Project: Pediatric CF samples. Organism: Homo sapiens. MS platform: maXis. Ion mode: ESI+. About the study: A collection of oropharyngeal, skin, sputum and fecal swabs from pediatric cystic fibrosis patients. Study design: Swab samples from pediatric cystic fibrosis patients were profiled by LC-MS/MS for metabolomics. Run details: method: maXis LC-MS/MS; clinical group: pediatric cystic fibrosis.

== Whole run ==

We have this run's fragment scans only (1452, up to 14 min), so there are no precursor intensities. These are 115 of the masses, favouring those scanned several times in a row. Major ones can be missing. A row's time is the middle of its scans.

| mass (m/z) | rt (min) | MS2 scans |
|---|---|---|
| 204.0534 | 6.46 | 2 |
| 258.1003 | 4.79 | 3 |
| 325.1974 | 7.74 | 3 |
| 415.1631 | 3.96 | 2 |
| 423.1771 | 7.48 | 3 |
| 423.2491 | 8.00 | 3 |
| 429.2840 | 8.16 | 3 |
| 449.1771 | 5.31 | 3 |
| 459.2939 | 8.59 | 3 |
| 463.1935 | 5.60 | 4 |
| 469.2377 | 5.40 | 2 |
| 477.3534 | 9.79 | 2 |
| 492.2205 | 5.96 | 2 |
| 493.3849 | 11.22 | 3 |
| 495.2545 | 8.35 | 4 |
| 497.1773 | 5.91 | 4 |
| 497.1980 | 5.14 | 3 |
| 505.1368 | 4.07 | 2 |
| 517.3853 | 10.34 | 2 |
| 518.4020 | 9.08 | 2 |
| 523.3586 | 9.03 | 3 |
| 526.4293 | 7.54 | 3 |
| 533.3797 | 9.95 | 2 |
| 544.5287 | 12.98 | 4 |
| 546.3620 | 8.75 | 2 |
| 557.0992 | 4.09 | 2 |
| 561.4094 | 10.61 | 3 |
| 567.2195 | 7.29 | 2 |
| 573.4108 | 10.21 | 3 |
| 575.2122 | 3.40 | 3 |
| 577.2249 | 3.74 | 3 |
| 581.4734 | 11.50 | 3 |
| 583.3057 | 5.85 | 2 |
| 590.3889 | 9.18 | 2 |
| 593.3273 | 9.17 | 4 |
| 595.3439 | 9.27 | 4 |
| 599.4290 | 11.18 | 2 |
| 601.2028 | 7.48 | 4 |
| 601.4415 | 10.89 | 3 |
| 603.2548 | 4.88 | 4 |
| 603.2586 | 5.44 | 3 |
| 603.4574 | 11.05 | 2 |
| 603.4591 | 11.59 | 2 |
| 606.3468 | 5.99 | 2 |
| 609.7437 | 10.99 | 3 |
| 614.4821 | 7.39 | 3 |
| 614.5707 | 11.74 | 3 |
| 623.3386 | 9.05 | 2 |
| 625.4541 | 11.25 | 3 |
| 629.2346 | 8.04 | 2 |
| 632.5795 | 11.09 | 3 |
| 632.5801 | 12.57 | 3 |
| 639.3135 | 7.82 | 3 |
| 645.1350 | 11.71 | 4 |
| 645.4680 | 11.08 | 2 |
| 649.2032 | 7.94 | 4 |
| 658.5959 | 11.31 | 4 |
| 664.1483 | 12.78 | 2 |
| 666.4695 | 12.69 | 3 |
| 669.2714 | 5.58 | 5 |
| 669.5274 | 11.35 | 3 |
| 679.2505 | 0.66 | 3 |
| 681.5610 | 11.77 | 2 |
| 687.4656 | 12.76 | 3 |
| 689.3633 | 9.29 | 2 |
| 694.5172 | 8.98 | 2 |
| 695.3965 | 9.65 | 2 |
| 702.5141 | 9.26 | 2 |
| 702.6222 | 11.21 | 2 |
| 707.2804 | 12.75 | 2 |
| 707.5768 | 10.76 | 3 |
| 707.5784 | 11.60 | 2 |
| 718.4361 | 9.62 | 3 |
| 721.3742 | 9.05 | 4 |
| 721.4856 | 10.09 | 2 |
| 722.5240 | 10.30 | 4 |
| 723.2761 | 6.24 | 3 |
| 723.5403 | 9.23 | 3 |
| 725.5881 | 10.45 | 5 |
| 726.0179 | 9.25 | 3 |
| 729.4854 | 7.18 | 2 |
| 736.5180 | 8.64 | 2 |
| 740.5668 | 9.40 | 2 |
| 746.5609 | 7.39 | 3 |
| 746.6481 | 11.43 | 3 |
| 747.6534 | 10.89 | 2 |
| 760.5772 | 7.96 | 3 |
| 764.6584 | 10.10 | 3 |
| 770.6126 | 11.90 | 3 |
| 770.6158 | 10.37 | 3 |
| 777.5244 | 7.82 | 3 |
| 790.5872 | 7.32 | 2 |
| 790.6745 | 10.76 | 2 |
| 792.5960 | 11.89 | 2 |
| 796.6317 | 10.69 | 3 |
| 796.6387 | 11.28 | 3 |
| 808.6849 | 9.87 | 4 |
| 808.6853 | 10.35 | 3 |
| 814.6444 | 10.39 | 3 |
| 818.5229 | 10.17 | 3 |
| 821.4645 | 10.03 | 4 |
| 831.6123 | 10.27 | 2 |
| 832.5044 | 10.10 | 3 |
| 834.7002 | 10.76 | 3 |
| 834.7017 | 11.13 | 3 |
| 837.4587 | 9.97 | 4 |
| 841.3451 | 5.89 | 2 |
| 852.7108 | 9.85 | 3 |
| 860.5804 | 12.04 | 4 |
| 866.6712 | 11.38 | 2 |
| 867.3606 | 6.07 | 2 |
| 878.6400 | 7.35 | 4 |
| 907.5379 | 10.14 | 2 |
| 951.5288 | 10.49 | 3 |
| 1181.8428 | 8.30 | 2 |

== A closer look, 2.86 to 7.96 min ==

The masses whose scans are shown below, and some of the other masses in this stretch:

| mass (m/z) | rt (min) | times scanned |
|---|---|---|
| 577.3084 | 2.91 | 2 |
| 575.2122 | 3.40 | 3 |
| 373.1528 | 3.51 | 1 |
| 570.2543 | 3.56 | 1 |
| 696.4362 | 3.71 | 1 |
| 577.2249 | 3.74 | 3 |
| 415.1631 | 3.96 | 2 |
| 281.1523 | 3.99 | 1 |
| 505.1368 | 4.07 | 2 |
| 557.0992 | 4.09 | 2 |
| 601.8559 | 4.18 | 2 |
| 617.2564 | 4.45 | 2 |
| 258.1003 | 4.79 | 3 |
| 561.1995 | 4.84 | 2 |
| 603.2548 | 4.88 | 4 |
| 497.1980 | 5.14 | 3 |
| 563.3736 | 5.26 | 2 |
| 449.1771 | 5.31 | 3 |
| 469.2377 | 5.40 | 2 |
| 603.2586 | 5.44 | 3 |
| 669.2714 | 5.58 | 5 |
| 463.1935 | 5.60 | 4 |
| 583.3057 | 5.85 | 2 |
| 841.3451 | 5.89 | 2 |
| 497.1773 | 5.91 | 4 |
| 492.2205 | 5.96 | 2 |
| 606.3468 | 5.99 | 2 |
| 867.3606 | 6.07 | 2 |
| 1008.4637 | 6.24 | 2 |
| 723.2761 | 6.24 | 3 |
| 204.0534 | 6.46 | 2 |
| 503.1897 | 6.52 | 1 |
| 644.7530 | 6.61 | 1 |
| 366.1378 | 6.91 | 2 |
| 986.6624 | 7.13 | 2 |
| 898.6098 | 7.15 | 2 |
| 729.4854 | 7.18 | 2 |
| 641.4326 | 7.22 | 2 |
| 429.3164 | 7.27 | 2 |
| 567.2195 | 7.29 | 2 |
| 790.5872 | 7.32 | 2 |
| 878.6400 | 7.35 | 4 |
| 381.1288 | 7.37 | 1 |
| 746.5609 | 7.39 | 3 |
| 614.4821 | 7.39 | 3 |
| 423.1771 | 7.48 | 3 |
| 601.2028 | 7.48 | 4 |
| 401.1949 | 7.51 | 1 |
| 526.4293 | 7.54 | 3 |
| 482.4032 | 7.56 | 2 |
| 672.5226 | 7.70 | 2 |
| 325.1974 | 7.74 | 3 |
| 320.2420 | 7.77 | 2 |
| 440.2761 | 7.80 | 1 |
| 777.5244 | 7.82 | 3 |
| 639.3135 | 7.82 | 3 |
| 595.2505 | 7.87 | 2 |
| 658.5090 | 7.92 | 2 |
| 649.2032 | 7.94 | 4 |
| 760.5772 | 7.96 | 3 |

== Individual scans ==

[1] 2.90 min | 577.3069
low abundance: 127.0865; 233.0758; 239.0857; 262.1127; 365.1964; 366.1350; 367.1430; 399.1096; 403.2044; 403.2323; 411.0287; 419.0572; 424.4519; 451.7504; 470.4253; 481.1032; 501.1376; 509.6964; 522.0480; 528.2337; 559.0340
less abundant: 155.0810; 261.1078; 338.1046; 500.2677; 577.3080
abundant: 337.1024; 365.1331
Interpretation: Small ions: 155.0810 C7H11N2O2+, 127.0865 C6H11N2O+. No confident formula. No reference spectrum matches.

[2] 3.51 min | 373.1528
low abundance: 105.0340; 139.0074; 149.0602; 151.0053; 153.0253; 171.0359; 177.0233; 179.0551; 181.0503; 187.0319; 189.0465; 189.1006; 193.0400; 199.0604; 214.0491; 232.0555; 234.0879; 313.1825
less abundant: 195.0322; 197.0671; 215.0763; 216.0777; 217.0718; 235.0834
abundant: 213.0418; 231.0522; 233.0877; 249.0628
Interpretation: Reads as metal adduct ion. A better scan would help confirm this. Confidence 0.68.

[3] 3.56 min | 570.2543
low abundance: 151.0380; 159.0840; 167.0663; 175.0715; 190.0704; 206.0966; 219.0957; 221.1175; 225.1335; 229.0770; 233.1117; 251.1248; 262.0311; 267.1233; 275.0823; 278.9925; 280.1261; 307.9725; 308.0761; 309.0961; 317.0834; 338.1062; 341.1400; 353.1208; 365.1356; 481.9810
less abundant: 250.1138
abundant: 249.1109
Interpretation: Assigned product ions: 309.0961 C15H17O7+, 267.1233 C14H19O5+, 249.1109 C14H17O4+. C27H40NO12+; most likely C27H36O12 as [M+NH4]+. No structure assigned. Confidence 0.98.
Candidates for C27H36O12 [M+NH4]+, with the chance of each:
Lyoniside, COc1cc(C2c3c(cc(OC)c(O)c3OC)CC(CO)C2COC2OCC(O)C(O)C2O)cc(OC)c1O, p=21%
COc1cc(C2c3c(cc(OC)c(OC4OCC(O)C(O)C4O)c3OC)CC(CO)C2CO)cc(OC)c1O, p=4%
none of these, p=75%

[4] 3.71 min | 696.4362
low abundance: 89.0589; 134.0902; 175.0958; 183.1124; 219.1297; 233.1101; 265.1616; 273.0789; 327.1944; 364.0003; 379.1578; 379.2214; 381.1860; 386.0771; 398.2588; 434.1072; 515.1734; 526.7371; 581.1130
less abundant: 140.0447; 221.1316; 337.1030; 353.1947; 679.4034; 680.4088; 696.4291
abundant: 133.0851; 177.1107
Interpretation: Assigned product ions: 353.1947 C19H29O6+, 177.1107 C8H17O4+, 133.0851 C6H13O3+. Best structure, with high confidence: HO-PEG15-OH, OCCOCCOCCOCCOCCOCCOCCOCCOCCOCCOCCOCCOCCOCCOCCO (C30H62O16, [M+NH4]+). Confidence 0.99. Likely class: Organooxygen compounds.
Candidates for C30H62O16 [M+NH4]+, with the chance of each:
HO-PEG15-OH, OCCOCCOCCOCCOCCOCCOCCOCCOCCOCCOCCOCCOCCOCCOCCO, p=99%
none of these, p=1%

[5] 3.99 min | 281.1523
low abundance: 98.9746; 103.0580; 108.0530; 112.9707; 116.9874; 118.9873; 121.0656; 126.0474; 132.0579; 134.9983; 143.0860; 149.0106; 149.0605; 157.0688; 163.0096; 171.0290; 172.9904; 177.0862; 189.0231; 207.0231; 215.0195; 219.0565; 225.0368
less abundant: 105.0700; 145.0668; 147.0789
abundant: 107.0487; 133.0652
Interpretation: Peaks explained: 133.0652 C9H9O+, 107.0487 C7H7O+, 105.0700 C8H9+. Ion formula C19H21O2+; adduct and structure open. Confidence 0.99.

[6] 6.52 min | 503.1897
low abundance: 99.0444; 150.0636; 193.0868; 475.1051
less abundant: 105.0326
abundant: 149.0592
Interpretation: Assigned ions: 149.0592 C9H9O2+, 105.0326 C7H5O+. Ion formula C26H31O10+; adduct and structure open. Confidence 0.99. Likely class: Benzene and substituted derivatives.

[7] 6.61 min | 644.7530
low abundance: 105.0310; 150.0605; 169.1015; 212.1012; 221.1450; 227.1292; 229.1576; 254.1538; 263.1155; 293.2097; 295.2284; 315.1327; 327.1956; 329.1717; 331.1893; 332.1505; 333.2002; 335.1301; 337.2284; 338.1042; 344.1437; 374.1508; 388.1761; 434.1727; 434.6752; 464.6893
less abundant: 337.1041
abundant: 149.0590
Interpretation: Mass differences fit C6H12O6 to 464.6893. Small ions: 169.1015 C13H13+. No confident formula. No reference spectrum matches.

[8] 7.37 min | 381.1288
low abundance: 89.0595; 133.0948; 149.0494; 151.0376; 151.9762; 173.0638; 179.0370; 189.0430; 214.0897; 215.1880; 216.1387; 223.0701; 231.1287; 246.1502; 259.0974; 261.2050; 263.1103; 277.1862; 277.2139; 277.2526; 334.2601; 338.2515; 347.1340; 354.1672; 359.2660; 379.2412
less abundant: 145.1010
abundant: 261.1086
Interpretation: Peaks explained: 261.1086 C13H18NaO4+, 151.0376 C8H7O3+, 145.1010 C11H13+, 89.0595 C4H9O2+. Best ion formula, uncertain: C20H22NaO6+. Confidence 0.68.

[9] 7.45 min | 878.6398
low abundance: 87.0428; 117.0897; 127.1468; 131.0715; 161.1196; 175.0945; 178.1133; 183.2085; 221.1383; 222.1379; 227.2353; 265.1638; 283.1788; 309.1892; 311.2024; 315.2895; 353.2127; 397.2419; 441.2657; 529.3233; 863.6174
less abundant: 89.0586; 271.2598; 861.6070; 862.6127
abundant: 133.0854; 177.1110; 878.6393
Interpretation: Fragments: 177.1110 C8H17O4+, 133.0854 C6H13O3+, 89.0586 C4H9O2+. C43H92NO16+; most likely C43H88O16 as [M+NH4]+. No structure assigned. Confidence 0.71.
Candidates for C43H88O16 [M+NH4]+, with the chance of each:
CCCCCCCCCCCCCOCCOCCOCCOCCOCCOCCOCCOCCOCCOCCOCCOCCOCCOCCOCCO, p=42%
CC(C)CCCCCCCCCCOCCOCCOCCOCCOCCOCCOCCOCCOCCOCCOCCOCCOCCOCCOCCO, p=7%
none of these, p=51%

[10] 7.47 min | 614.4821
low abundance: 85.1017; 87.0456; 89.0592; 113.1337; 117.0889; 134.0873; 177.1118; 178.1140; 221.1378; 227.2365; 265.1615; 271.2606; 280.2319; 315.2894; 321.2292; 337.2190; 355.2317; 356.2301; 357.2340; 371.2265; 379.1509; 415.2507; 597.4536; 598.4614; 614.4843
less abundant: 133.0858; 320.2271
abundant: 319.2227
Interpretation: Mass differences fit NH3 to 597.4536. Fragments: 597.4536 C31H65O10+, 177.1118 C8H17O4+, 133.0858 C6H13O3+, 89.0592 C4H9O2+. C31H68NO10+; most likely C31H64O10 as [M+NH4]+. No structure assigned. Much of the strong signal is not assigned to this ion.

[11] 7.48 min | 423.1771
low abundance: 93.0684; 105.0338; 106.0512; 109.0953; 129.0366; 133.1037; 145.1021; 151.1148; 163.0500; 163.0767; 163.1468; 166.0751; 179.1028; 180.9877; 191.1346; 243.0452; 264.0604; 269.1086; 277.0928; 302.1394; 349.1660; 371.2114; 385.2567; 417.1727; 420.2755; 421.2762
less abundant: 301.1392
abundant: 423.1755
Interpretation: Peaks explained: 301.1392 C16H22NaO4+, 105.0338 C7H5O+. Best ion formula, uncertain: C23H28NaO6+. Confidence 0.81.

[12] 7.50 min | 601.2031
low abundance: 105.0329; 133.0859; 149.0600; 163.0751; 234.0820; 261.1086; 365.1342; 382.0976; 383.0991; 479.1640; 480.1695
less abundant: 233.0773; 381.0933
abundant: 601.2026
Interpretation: C32H34NaO10+; most likely C32H34O10 as [M+Na]+. No structure assigned. Another ion of the same compound would help confirm this. Confidence 0.79.

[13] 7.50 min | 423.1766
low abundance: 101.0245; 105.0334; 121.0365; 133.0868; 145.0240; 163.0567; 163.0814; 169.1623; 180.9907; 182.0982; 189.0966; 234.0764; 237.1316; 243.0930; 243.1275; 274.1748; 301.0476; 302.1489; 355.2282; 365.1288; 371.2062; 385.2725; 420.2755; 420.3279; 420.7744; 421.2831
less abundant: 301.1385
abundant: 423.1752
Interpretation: Ion formula C23H28NaO6+; adduct and structure open. Confidence 0.91.

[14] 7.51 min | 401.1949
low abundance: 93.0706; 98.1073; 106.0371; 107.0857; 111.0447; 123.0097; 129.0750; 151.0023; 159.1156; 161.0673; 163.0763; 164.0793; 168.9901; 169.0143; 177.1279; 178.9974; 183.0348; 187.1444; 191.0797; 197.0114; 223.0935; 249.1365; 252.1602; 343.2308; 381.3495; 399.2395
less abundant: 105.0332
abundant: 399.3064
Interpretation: Best ion formula, uncertain: C23H29O6+. Another ion of the same compound would help confirm this. Much of the strong signal is not assigned to this ion.

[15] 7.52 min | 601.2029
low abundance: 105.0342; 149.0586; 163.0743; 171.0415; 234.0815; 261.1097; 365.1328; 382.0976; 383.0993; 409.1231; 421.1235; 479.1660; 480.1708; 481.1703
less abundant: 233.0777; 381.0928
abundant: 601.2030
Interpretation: C32H34NaO10+; most likely C32H34O10 as [M+Na]+. No structure assigned. Another ion of the same compound would help confirm this. Confidence 0.82.

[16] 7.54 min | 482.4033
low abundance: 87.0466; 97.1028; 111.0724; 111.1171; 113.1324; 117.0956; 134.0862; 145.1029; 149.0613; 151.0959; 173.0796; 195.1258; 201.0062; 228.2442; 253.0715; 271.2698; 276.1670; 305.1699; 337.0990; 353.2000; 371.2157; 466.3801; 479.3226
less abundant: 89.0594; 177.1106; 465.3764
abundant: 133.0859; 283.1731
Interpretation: Mass differences fit NH3 to 465.3764. C25H56NO7+; most likely C25H52O7 as [M+NH4]+. No structure assigned. Confidence 0.93. Likely class: Organooxygen compounds. A better scan would help confirm this.

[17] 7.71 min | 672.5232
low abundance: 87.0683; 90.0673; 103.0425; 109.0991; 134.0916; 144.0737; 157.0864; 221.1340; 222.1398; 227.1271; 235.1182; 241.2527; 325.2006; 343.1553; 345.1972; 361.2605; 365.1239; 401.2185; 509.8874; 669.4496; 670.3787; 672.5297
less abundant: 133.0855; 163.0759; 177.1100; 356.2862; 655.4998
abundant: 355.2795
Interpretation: Best ion formula, uncertain: C34H74NO11+. A better scan would help confirm this. Much of the strong signal is not assigned to this ion.

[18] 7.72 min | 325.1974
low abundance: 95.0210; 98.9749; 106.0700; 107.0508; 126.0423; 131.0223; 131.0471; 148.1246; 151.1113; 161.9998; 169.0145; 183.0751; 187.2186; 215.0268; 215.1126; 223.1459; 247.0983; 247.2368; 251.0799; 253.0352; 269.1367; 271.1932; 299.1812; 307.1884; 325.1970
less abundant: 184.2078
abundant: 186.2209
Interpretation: Ion formula C16H30NaO5+; adduct and structure open. Another ion of the same compound would help confirm this. Much of the strong signal is not assigned to this ion.

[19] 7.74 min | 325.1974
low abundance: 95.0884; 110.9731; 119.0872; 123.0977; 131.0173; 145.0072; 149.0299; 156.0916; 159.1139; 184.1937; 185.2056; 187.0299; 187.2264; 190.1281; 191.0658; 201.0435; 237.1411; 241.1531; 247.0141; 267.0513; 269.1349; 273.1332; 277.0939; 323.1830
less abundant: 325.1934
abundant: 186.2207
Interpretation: Best ion formula, uncertain: C16H30NaO5+. Another ion of the same compound would help confirm this. Much of the strong signal is not assigned to this ion.

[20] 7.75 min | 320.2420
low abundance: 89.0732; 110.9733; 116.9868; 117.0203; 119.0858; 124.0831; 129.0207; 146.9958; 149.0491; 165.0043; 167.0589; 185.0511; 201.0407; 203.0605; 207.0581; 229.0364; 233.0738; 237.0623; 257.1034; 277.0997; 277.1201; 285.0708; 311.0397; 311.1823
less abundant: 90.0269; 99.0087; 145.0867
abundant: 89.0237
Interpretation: Assigned product ions: 119.0858 C9H11+, 89.0237 C3H5O3+. Best ion formula, uncertain: C16H34NO5+. Confidence 0.63.

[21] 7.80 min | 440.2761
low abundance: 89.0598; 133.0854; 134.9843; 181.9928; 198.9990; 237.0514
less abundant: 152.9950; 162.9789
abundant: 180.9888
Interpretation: Assigned ions: 237.0514 C8H14O6P+, 198.9990 C4H8O7P+, 180.9888 C4H6O6P+, 162.9789 C4H4O5P+, 152.9950 C3H6O5P+, 134.9843 C3H4O4P+. Best ion formula, uncertain: C20H43NO7P+. Confidence 0.55.
Candidates for C20H39O7P [M+NH4]+, with the chance of each:
(1,4-dioctoxy-1,4-dioxobutan-2-yl)phosphonic acid, CCCCCCCCOC(=O)CC(C(=O)OCCCCCCCC)P(=O)(O)O, p=14%
dibutyl 2-dibutoxyphosphorylbutanedioate, CCCCOC(=O)CC(C(=O)OCCCC)P(=O)(OCCCC)OCCCC, p=4%
none of these, p=82%

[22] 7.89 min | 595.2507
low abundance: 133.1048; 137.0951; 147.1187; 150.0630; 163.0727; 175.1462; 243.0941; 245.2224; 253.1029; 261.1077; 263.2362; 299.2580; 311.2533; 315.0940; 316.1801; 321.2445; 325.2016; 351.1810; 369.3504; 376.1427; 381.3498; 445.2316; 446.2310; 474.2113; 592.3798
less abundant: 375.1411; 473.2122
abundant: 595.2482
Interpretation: Best ion formula, uncertain: C31H40NaO10+. A better scan would help confirm this. Confidence 0.79.

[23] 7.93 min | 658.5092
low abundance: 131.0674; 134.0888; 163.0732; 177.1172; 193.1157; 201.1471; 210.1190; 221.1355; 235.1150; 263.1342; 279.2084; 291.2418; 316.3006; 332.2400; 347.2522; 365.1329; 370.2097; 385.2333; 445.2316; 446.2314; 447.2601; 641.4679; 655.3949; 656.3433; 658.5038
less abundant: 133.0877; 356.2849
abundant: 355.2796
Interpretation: Best ion formula, uncertain: C33H72NO11+. A better scan would help confirm this. Much of the strong signal is not assigned to this ion.

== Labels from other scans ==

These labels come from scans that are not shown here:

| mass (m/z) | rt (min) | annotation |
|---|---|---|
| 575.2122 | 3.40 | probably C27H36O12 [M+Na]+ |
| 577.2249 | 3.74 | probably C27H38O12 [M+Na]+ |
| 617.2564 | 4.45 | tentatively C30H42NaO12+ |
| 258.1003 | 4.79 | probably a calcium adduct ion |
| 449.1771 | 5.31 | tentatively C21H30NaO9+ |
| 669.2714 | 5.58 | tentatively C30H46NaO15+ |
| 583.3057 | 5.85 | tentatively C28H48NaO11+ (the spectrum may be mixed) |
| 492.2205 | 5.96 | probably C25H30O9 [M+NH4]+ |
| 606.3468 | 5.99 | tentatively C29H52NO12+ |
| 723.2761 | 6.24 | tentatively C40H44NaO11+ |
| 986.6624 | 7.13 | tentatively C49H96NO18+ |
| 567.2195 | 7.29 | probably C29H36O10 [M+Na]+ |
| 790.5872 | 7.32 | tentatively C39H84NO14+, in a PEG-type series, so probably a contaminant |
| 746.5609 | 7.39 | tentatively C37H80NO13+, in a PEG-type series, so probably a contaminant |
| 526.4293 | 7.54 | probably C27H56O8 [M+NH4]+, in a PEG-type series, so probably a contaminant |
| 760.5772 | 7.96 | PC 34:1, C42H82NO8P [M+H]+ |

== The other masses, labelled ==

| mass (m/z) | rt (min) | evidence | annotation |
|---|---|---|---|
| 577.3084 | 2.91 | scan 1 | unknown |
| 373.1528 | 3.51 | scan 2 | probably a metal adduct ion |
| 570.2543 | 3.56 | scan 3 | probably C27H36O12 [M+NH4]+ |
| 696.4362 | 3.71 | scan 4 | HO-PEG15-OH, C30H62O16 [M+NH4]+, usually a lab contaminant |
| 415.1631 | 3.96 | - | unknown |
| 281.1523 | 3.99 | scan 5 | C19H21O2+ |
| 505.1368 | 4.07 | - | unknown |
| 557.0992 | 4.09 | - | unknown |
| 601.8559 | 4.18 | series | probably a PEG-type polymer or detergent, one of a series with steps of C2H4O |
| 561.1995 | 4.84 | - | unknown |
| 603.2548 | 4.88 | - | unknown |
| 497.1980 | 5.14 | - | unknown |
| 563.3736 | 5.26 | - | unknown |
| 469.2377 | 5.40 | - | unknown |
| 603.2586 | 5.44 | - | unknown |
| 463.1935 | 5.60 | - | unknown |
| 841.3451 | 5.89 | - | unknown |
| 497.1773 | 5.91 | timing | probably [M+Na]+ of the molecule that gives 492.2205 (C25H30O9) |
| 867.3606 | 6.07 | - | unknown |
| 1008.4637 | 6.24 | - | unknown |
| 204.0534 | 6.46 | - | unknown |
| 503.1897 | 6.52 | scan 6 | C26H31O10+ |
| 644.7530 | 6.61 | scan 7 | unknown |
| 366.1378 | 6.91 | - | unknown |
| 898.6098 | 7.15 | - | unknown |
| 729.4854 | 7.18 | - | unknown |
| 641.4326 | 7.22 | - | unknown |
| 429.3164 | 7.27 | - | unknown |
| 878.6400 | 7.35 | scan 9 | probably C43H88O16 [M+NH4]+, in a PEG-type series, so probably a contaminant |
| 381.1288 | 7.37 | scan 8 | tentatively C20H22NaO6+ |
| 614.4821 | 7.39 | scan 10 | probably C31H64O10 [M+NH4]+ (the spectrum may be mixed), in a PEG-type series, so probably a contaminant |
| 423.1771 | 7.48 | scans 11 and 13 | tentatively C23H28NaO6+ |
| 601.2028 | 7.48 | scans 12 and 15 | probably C32H34O10 [M+Na]+ |
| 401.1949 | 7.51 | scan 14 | tentatively C23H29O6+ (the spectrum may be mixed) |
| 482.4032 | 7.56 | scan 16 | probably C25H52O7 [M+NH4]+, in a PEG-type series, so probably a contaminant |
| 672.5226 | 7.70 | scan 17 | tentatively C34H74NO11+ (the spectrum may be mixed) |
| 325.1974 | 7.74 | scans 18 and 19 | probably C16H30NaO5+ (the spectrum may be mixed) |
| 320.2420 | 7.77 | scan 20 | tentatively C16H34NO5+ |
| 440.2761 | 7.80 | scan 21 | tentatively C20H43NO7P+ |
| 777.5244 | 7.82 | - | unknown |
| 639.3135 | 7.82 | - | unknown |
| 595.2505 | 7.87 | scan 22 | tentatively C31H40NaO10+ |
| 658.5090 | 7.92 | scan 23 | tentatively C33H72NO11+ (the spectrum may be mixed) |
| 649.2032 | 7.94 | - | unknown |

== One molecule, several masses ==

- At 5.96 min, 2 masses probably come from one molecule, C25H30O9: 492.2205 [M+NH4]+ and 497.1773 [M+Na]+.